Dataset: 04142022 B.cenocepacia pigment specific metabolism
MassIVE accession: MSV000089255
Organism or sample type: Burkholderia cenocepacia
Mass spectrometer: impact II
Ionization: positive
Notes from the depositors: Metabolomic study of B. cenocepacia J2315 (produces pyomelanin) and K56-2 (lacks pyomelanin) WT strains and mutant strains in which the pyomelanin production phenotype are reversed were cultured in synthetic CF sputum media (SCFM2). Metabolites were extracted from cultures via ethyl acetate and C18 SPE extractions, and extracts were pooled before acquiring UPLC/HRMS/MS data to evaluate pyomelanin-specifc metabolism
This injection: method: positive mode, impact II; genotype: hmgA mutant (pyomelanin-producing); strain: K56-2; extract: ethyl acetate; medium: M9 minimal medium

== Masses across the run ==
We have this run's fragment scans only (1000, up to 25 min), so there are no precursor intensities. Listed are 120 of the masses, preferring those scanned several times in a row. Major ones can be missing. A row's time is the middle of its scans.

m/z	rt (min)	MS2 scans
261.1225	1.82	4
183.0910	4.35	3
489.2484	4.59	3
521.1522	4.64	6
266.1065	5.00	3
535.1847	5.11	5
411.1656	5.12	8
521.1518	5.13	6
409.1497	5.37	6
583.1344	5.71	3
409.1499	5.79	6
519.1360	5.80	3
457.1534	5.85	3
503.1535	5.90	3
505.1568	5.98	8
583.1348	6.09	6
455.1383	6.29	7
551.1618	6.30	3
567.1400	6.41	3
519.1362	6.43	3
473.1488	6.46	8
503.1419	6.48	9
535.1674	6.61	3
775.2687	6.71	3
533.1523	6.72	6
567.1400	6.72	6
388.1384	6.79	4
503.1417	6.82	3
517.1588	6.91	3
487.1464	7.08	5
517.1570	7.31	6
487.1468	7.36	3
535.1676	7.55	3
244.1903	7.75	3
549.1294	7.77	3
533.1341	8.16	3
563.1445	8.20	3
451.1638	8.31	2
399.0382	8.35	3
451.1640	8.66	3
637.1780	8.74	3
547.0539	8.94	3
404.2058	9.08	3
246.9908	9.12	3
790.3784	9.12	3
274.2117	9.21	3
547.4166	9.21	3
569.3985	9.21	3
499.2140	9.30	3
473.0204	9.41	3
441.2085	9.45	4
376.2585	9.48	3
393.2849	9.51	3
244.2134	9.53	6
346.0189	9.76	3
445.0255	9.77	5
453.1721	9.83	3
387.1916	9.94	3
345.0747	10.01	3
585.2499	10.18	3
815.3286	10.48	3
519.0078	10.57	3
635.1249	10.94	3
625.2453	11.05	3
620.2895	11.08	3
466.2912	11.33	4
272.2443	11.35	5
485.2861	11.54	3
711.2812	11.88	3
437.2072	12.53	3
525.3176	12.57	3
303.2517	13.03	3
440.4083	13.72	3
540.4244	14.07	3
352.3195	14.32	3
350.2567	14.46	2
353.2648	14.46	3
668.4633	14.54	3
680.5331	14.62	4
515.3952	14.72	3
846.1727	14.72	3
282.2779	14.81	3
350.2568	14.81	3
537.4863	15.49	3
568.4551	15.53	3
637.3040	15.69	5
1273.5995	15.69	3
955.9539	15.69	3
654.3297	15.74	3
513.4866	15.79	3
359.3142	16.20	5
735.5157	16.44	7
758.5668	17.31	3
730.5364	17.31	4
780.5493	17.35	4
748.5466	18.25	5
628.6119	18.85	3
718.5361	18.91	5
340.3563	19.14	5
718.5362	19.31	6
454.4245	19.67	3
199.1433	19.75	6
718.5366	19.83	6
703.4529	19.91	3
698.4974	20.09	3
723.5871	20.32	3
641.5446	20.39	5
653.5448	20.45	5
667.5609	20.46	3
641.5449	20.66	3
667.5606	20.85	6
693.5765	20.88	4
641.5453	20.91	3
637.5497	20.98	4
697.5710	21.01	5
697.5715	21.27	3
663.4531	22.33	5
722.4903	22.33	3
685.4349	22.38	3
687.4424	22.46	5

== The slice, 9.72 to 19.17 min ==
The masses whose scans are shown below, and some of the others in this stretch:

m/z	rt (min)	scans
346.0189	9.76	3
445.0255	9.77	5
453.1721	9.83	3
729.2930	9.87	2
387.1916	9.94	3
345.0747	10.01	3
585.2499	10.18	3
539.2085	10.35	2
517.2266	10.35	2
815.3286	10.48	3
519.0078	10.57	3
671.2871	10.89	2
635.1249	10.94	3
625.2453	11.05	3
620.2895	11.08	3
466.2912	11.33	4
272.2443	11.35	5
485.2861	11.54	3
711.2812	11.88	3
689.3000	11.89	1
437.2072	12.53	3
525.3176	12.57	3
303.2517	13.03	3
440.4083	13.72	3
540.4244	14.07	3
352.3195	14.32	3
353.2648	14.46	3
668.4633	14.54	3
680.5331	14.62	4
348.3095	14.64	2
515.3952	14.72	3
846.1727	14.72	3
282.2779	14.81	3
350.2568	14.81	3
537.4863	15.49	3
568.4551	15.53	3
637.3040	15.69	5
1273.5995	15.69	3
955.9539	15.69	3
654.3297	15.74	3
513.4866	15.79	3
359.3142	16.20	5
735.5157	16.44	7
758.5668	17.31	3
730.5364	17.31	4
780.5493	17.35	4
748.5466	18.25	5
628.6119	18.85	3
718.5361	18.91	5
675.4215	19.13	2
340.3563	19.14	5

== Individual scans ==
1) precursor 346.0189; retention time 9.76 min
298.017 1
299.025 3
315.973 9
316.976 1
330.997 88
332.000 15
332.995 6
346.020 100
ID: Candidate ion formulas, none certain: C16H12NO4S2+, score 0.13. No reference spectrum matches.

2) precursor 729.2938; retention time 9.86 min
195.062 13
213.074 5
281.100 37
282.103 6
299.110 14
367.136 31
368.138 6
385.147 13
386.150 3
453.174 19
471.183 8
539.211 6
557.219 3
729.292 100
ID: C32H50NaO17+; most likely C32H50O17 as [M+Na]+. No structure assigned. (p = 1.00). Class: Carboxylic acids and derivatives.
Possible structures for C32H50O17 [M+Na]+ (probability): CC(O)CC(=O)OC(C)CC(=O)OC(C)CC(=O)OC(C)CC(=O)OC(C)CC(=O)OC(C)CC(=O)OC(C)CC(=O)OC(C)CC(=O)O (in silico): 0.23; other: 0.77
Peak assignments: m/z 195.062 C8H12NaO4+; m/z 281.100 C14H17O6+; m/z 299.110 C12H20NaO7+; m/z 367.136 C16H24NaO8+; m/z 385.147 C18H25O9+; m/z 453.174 C22H29O10+; m/z 539.211 C26H35O12+; m/z 729.292 C32H50NaO17+ (precursor)

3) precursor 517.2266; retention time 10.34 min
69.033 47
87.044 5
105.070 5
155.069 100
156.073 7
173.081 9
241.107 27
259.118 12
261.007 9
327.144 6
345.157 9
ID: C24H37O12+; most likely C24H36O12 as [M+H]+. No structure assigned. (p = 0.94).
Possible structures (probability): CC1CC(=O)OC(C)CC(=O)OC(C)CC(=O)OC(C)CC(=O)OC(C)CC(=O)OC(C)CC(=O)O1 as [M+H]+: 0.49; CC(O)CC(=O)OC(C)CC(=O)OC(C)CC(=O)OC(C)CC(=O)OC(C)CC(=O)OC(C)CC(=O)O as [M+H-H2O]+: 0.13; CCC1OC(=O)C(CC)OC(=O)C(CC)OC(=O)C(CC)OC(=O)C(CC)OC(=O)C(CC)OC1=O as [M+H]+: 0.03; other: 0.35
Peak assignments: m/z 69.033 C4H5O+; m/z 87.044 C4H7O2+; m/z 105.070 C8H9+; m/z 155.069 C8H11O3+; m/z 241.107 C12H17O5+; m/z 327.144 C16H23O7+

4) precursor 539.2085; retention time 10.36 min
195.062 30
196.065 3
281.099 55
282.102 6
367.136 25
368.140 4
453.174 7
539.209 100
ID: Elutes with scan 3, and the two masses fit one molecule, C24H36O12, as [M+H]+ there and [M+Na]+ here. The ion is then C24H36NaO12+.
Peak assignments: m/z 195.062 C8H12NaO4+; m/z 281.099 C12H18NaO6+; m/z 453.174 C22H29O10+; m/z 539.209 C24H36NaO12+ (precursor)

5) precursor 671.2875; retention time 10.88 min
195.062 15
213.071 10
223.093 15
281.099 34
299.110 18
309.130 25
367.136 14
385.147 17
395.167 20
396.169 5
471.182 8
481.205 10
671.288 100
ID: C30H48NaO15+; most likely C30H48O15 as [M+Na]+. No structure assigned. (p = 0.97). Class: Carboxylic acids and derivatives.
Peak assignments: m/z 195.062 C8H12NaO4+; m/z 223.093 C10H16NaO4+; m/z 281.099 C12H18NaO6+; m/z 309.130 C14H22NaO6+; m/z 385.147 C18H25O9+; m/z 471.182 C20H32NaO11+; m/z 671.288 C30H48NaO15+ (precursor)

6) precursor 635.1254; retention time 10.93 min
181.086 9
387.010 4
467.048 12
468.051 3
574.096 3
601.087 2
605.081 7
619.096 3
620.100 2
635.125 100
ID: Best formula C24H25BrF2N10O4 as [M+H]+; not identified further.
Peak assignments: m/z 574.096 C22H22BrFN9O4+ (C2H4FN lost); m/z 601.087 C23H20BrF2N10O3+; m/z 605.081 C22H20BrF2N10O4+ (C2H6 lost); m/z 619.096 C23H22BrF2N10O4+ (CH4 lost); m/z 620.100 C23H23BrF2N10O4+•; m/z 635.125 C24H26BrF2N10O4+ (precursor)

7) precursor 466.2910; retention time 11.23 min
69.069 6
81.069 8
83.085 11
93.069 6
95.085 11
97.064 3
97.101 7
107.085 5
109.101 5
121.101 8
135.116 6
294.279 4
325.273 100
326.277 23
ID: Lipid: LPE 17:1 (C22H44NO7P, [M+H]+).
Peak assignments: m/z 69.069 C5H9+; m/z 81.069 C6H9+; m/z 83.085 C6H11+; m/z 93.069 C7H9+; m/z 95.085 C7H11+; m/z 97.101 C7H13+; m/z 107.085 C8H11+; m/z 109.101 C8H13+; m/z 121.101 C9H13+; m/z 135.116 C10H15+; m/z 294.279 C19H36NO+; m/z 325.273 C20H37O3+

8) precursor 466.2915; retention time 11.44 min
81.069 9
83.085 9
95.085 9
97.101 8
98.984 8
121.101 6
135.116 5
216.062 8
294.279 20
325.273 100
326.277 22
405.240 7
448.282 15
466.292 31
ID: [M+H]+ of LPE 17:1, C22H44NO7P (rule-based lipid annotation).
Peak assignments: m/z 81.069 C6H9+; m/z 83.085 C6H11+; m/z 95.085 C7H11+; m/z 97.101 C7H13+; m/z 98.984 H4O4P+; m/z 121.101 C9H13+; m/z 135.116 C10H15+; m/z 216.062 C5H15NO6P+; m/z 325.273 C20H37O3+; m/z 405.240 C20H38O6P+ (C2H7NO lost); m/z 448.282 C22H43NO6P+ (H2O lost); m/z 466.292 C22H45NO7P+ (precursor)

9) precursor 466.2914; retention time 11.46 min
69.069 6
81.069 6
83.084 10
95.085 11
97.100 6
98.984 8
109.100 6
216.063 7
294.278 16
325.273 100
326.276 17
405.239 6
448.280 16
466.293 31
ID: Level 3: LPE 17:1 | C22H44NO7P | [M+H]+.
Peak assignments: m/z 69.069 C5H9+; m/z 81.069 C6H9+; m/z 83.084 C6H11+; m/z 95.085 C7H11+; m/z 97.100 C7H13+; m/z 98.984 H4O4P+; m/z 109.100 C8H13+; m/z 216.063 C5H15NO6P+; m/z 294.278 C19H36NO+; m/z 325.273 C20H37O3+; m/z 405.239 C20H38O6P+ (C2H7NO lost); m/z 448.280 C22H43NO6P+ (H2O lost); m/z 466.293 C22H45NO7P+ (precursor)

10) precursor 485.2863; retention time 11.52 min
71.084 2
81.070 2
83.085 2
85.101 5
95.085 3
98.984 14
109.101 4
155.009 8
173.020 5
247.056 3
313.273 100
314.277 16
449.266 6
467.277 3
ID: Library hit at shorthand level: LPG 16:0 | C22H45O9P | [M+H]+. Class: lysophosphatidylglycerol.
Peak assignments: m/z 109.101 C8H13+; m/z 155.009 C3H8O5P+; m/z 173.020 C3H10O6P+; m/z 247.056 C6H16O8P+; m/z 313.273 C19H37O3+; m/z 449.266 C22H42O7P+ (2 H2O lost)

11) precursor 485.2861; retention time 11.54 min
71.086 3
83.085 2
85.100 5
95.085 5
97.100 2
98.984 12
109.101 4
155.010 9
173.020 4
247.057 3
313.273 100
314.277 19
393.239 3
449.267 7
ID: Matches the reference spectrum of LPG 16:0: C22H45O9P, ion [M+H]+. Branching and the place of the chain on the backbone are not determined. Belongs to lysophosphatidylglycerol.
Peak assignments: m/z 109.101 C8H13+; m/z 155.010 C3H8O5P+; m/z 173.020 C3H10O6P+; m/z 247.057 C6H16O8P+; m/z 313.273 C19H37O3+

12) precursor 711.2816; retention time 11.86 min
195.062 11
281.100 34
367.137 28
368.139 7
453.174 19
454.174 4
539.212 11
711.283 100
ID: Composition C32H48NaO16+; not identified further. (p = 0.99).
Peak assignments: m/z 195.062 C8H12NaO4+; m/z 281.100 C12H18NaO6+; m/z 367.137 C18H23O8+; m/z 453.174 C22H29O10+; m/z 539.212 C26H35O12+; m/z 711.283 C32H48NaO16+ (precursor)

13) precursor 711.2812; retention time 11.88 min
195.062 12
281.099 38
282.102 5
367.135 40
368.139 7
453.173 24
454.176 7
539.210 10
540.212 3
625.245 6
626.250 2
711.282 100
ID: Composition C32H48NaO16+; not identified further. (p = 0.99).
Peak assignments: m/z 195.062 C8H12NaO4+; m/z 281.099 C12H18NaO6+; m/z 367.135 C16H24NaO8+; m/z 539.210 C26H35O12+; m/z 711.282 C32H48NaO16+ (precursor)

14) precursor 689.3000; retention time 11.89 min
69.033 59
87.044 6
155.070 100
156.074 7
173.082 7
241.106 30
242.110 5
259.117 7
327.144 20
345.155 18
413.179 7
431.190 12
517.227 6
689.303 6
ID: Tentatively CC1CC(=O)OC(C)CC(=O)OC(C)CC(=O)OC(C)CC(=O)OC(C)CC(=O)OC(C)CC(=O)OC(C)CC(=O)OC(C)CC(=O)O1 (C32H48O16, [M+H]+). (p = 0.64).
Possible structures for C32H48O16 [M+H]+ (probability): CC1CC(=O)OC(C)CC(=O)OC(C)CC(=O)OC(C)CC(=O)OC(C)CC(=O)OC(C)CC(=O)OC(C)CC(=O)OC(C)CC(=O)O1: 0.64; other: 0.36
Peak assignments: m/z 69.033 C4H5O+; m/z 87.044 C4H7O2+; m/z 155.070 C8H11O3+; m/z 241.106 C12H17O5+; m/z 259.117 C12H19O6+; m/z 413.179 C20H29O9+; m/z 431.190 C20H31O10+; m/z 517.227 C24H37O12+; m/z 689.303 C32H49O16+ (precursor)

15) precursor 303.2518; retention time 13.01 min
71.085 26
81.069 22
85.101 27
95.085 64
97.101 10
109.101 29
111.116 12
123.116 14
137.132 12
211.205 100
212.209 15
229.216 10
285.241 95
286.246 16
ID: MG 14:0, C17H34O4, [M+H]+ (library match). Branching and the place of the chain on the backbone are not determined. Compound class: monoacylglycerol.
Peak assignments: m/z 71.085 C5H11+; m/z 81.069 C6H9+; m/z 85.101 C6H13+; m/z 95.085 C7H11+; m/z 97.101 C7H13+; m/z 109.101 C8H13+; m/z 111.116 C8H15+; m/z 123.116 C9H15+; m/z 137.132 C10H17+; m/z 211.205 C14H27O+ (C3H8O3 lost); m/z 229.216 C14H29O2+ (C3H6O2 lost); m/z 285.241 C17H33O3+ (H2O lost)

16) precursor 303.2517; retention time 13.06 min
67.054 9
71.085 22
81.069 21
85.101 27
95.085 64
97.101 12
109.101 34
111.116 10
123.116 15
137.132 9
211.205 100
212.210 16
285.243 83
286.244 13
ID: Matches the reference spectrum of MG 14:0: C17H34O4, ion [M+H]+. Belongs to monoacylglycerol.
Peak assignments: m/z 67.054 C5H7+; m/z 71.085 C5H11+; m/z 81.069 C6H9+; m/z 85.101 C6H13+; m/z 95.085 C7H11+; m/z 97.101 C7H13+; m/z 109.101 C8H13+; m/z 111.116 C8H15+; m/z 123.116 C9H15+; m/z 137.132 C10H17+; m/z 211.205 C14H27O+ (C3H8O3 lost); m/z 285.243 C17H33O3+ (H2O lost)

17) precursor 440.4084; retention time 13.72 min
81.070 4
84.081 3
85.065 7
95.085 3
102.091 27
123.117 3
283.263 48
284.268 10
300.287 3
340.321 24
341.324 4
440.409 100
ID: C27H54NO3+; most likely C27H53NO3 as [M+H]+. No structure assigned. (p = 0.95).
Possible structures for C27H53NO3 [M+H]+ (probability): CCCCCCCCCCCCCCCC(=O)OCCN1C(C)(C)CC(O)CC1(C)C (in silico): 0.20; other: 0.80
Peak assignments: m/z 81.070 C6H9+; m/z 84.081 C5H10N+; m/z 85.065 C5H9O+; m/z 95.085 C7H11+; m/z 102.091 C5H12NO+; m/z 123.117 C9H15+; m/z 283.263 C18H35O2+; m/z 440.409 C27H54NO3+ (precursor)

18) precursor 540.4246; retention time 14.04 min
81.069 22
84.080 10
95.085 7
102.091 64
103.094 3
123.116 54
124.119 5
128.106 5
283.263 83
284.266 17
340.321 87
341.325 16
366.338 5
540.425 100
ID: C31H58NO6+; most likely C31H57NO6 as [M+H]+. No structure assigned. (p = 0.95). Class: Fatty Acyls.
Possible structures for C31H57NO6 [M+H]+ (probability): CCCCCCCCCCCCCCCC(=O)OCCN1C(C)(C)CC(OC(=O)CCC(=O)O)CC1(C)C (in silico): 0.23; other: 0.77
Peak assignments: m/z 81.069 C6H9+; m/z 84.080 C5H10N+; m/z 95.085 C7H11+; m/z 102.091 C5H12NO+; m/z 123.116 C9H15+; m/z 128.106 C7H14NO+; m/z 283.263 C18H35O2+; m/z 340.321 C21H42NO2+; m/z 540.425 C31H58NO6+ (precursor)

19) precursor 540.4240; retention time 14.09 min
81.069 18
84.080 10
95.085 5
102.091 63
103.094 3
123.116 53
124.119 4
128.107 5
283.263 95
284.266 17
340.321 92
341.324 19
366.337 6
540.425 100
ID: C31H58NO6+; most likely C31H57NO6 as [M+H]+. No structure assigned. (p = 0.95). Class: Fatty Acyls.
Possible structures for C31H57NO6 [M+H]+ (probability): CCCCCCCCCCCCCCCC(=O)OCCN1C(C)(C)CC(OC(=O)CCC(=O)O)CC1(C)C (in silico): 0.23; other: 0.77
Peak assignments: m/z 81.069 C6H9+; m/z 84.080 C5H10N+; m/z 95.085 C7H11+; m/z 102.091 C5H12NO+; m/z 123.116 C9H15+; m/z 128.107 C7H14NO+; m/z 283.263 C18H35O2+; m/z 340.321 C21H42NO2+; m/z 540.425 C31H58NO6+ (precursor)

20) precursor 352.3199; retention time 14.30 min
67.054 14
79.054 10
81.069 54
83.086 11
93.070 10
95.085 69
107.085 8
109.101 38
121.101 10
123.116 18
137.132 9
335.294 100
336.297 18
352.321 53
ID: C22H42NO2+; most likely C22H38O2 as [M+NH4]+. No structure assigned. (p = 0.90). Class: Fatty Acyls.
Peak assignments: m/z 67.054 C5H7+; m/z 79.054 C6H7+; m/z 81.069 C6H9+; m/z 83.086 C6H11+; m/z 93.070 C7H9+; m/z 95.085 C7H11+; m/z 107.085 C8H11+; m/z 109.101 C8H13+; m/z 121.101 C9H13+; m/z 123.116 C9H15+; m/z 137.132 C10H17+; m/z 335.294 C22H39O2+ (NH3 lost); m/z 352.321 C22H42NO2+ (precursor)

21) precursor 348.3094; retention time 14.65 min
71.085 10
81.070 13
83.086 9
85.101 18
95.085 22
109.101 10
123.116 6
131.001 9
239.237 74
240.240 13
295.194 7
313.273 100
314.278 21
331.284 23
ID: MG 16:0, C19H38O4, [M+NH4]+ (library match). Compound class: monoacylglycerol.
Peak assignments: m/z 71.085 C5H11+; m/z 81.070 C6H9+; m/z 83.086 C6H11+; m/z 85.101 C6H13+; m/z 95.085 C7H11+; m/z 109.101 C8H13+; m/z 123.116 C9H15+; m/z 239.237 C16H31O+; m/z 313.273 C19H37O3+ (H2O + NH3 lost); m/z 331.284 C19H39O4+ (NH3 lost)

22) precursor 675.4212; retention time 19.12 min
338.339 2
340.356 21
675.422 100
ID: Best ion formula, uncertain: C40H60NaO7+. This ion alone may not settle the call.

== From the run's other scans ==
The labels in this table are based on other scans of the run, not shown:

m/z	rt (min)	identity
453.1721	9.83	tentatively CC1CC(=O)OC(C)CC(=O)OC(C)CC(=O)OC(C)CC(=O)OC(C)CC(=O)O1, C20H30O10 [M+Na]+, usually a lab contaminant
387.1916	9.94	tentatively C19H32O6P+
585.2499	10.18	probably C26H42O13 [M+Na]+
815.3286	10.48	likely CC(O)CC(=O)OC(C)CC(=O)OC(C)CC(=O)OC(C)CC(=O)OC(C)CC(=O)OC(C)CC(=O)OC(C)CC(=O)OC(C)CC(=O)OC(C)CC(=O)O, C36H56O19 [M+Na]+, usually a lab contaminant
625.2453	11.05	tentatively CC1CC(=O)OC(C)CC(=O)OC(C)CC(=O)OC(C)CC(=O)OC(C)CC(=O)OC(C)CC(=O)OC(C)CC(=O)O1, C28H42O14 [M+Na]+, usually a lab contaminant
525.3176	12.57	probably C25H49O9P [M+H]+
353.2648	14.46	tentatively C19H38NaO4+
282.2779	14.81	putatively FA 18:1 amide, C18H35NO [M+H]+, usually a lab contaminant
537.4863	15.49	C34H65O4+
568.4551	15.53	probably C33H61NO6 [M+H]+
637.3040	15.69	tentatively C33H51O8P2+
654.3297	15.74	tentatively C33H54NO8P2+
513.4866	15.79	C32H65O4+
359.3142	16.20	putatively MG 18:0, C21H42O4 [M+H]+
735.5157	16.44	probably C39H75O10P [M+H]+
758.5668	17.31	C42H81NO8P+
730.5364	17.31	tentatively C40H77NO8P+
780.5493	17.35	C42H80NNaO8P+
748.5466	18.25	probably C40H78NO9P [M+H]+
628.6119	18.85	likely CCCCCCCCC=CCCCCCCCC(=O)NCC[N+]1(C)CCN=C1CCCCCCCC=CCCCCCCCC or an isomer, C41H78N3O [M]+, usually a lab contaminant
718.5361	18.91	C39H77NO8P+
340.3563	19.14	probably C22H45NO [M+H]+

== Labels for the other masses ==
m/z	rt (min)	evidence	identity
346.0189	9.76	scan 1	not assigned
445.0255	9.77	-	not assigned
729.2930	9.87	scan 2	probably C32H50O17 [M+Na]+
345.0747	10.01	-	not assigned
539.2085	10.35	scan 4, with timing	probably [M+Na]+ of the molecule that gives 517.2266 (C24H36O12)
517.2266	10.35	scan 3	probably C24H36O12 [M+H]+
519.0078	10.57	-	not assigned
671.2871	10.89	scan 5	probably C30H48O15 [M+Na]+
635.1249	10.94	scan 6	probably C24H25BrF2N10O4 [M+H]+
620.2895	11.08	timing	probably [M+NH4]+ of the molecule that gives 625.2453 (C28H42O14), usually a lab contaminant
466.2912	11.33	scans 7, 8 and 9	LPE 17:1, C22H44NO7P [M+H]+
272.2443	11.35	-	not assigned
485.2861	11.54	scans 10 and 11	putatively LPG 16:0, C22H45O9P [M+H]+
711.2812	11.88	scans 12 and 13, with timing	probably [M+Na]+ of the molecule that gives 689.3000 (C32H48O16), usually a lab contaminant
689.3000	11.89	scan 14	tentatively CC1CC(=O)OC(C)CC(=O)OC(C)CC(=O)OC(C)CC(=O)OC(C)CC(=O)OC(C)CC(=O)OC(C)CC(=O)OC(C)CC(=O)O1, C32H48O16 [M+H]+, usually a lab contaminant
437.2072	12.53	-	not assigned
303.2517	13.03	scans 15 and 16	putatively MG 14:0, C17H34O4 [M+H]+
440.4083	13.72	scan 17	probably C27H53NO3 [M+H]+
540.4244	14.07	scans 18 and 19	probably C31H57NO6 [M+H]+
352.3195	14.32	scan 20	probably C22H38O2 [M+NH4]+
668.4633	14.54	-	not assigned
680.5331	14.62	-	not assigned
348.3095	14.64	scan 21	putatively MG 16:0, C19H38O4 [M+NH4]+
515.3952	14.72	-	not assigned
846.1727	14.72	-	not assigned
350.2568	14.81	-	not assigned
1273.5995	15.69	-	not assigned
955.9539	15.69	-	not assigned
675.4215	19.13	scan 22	tentatively C40H60NaO7+

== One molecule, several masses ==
- At 10.35 min, 2 masses probably come from one molecule, C24H36O12: 517.2266 [M+H]+ and 539.2085 [M+Na]+.
- At 11.05 min, 2 masses probably come from one molecule, tentatively CC1CC(=O)OC(C)CC(=O)OC(C)CC(=O)OC(C)CC(=O)OC(C)CC(=O)OC(C)CC(=O)OC(C)CC(=O)O1 (C28H42O14), usually a lab contaminant: 625.2453 [M+Na]+ and 620.2895 [M+NH4]+.
- At 11.89 min, 2 masses probably come from one molecule, tentatively CC1CC(=O)OC(C)CC(=O)OC(C)CC(=O)OC(C)CC(=O)OC(C)CC(=O)OC(C)CC(=O)OC(C)CC(=O)OC(C)CC(=O)O1 (C32H48O16), usually a lab contaminant: 689.3000 [M+H]+ and 711.2812 [M+Na]+.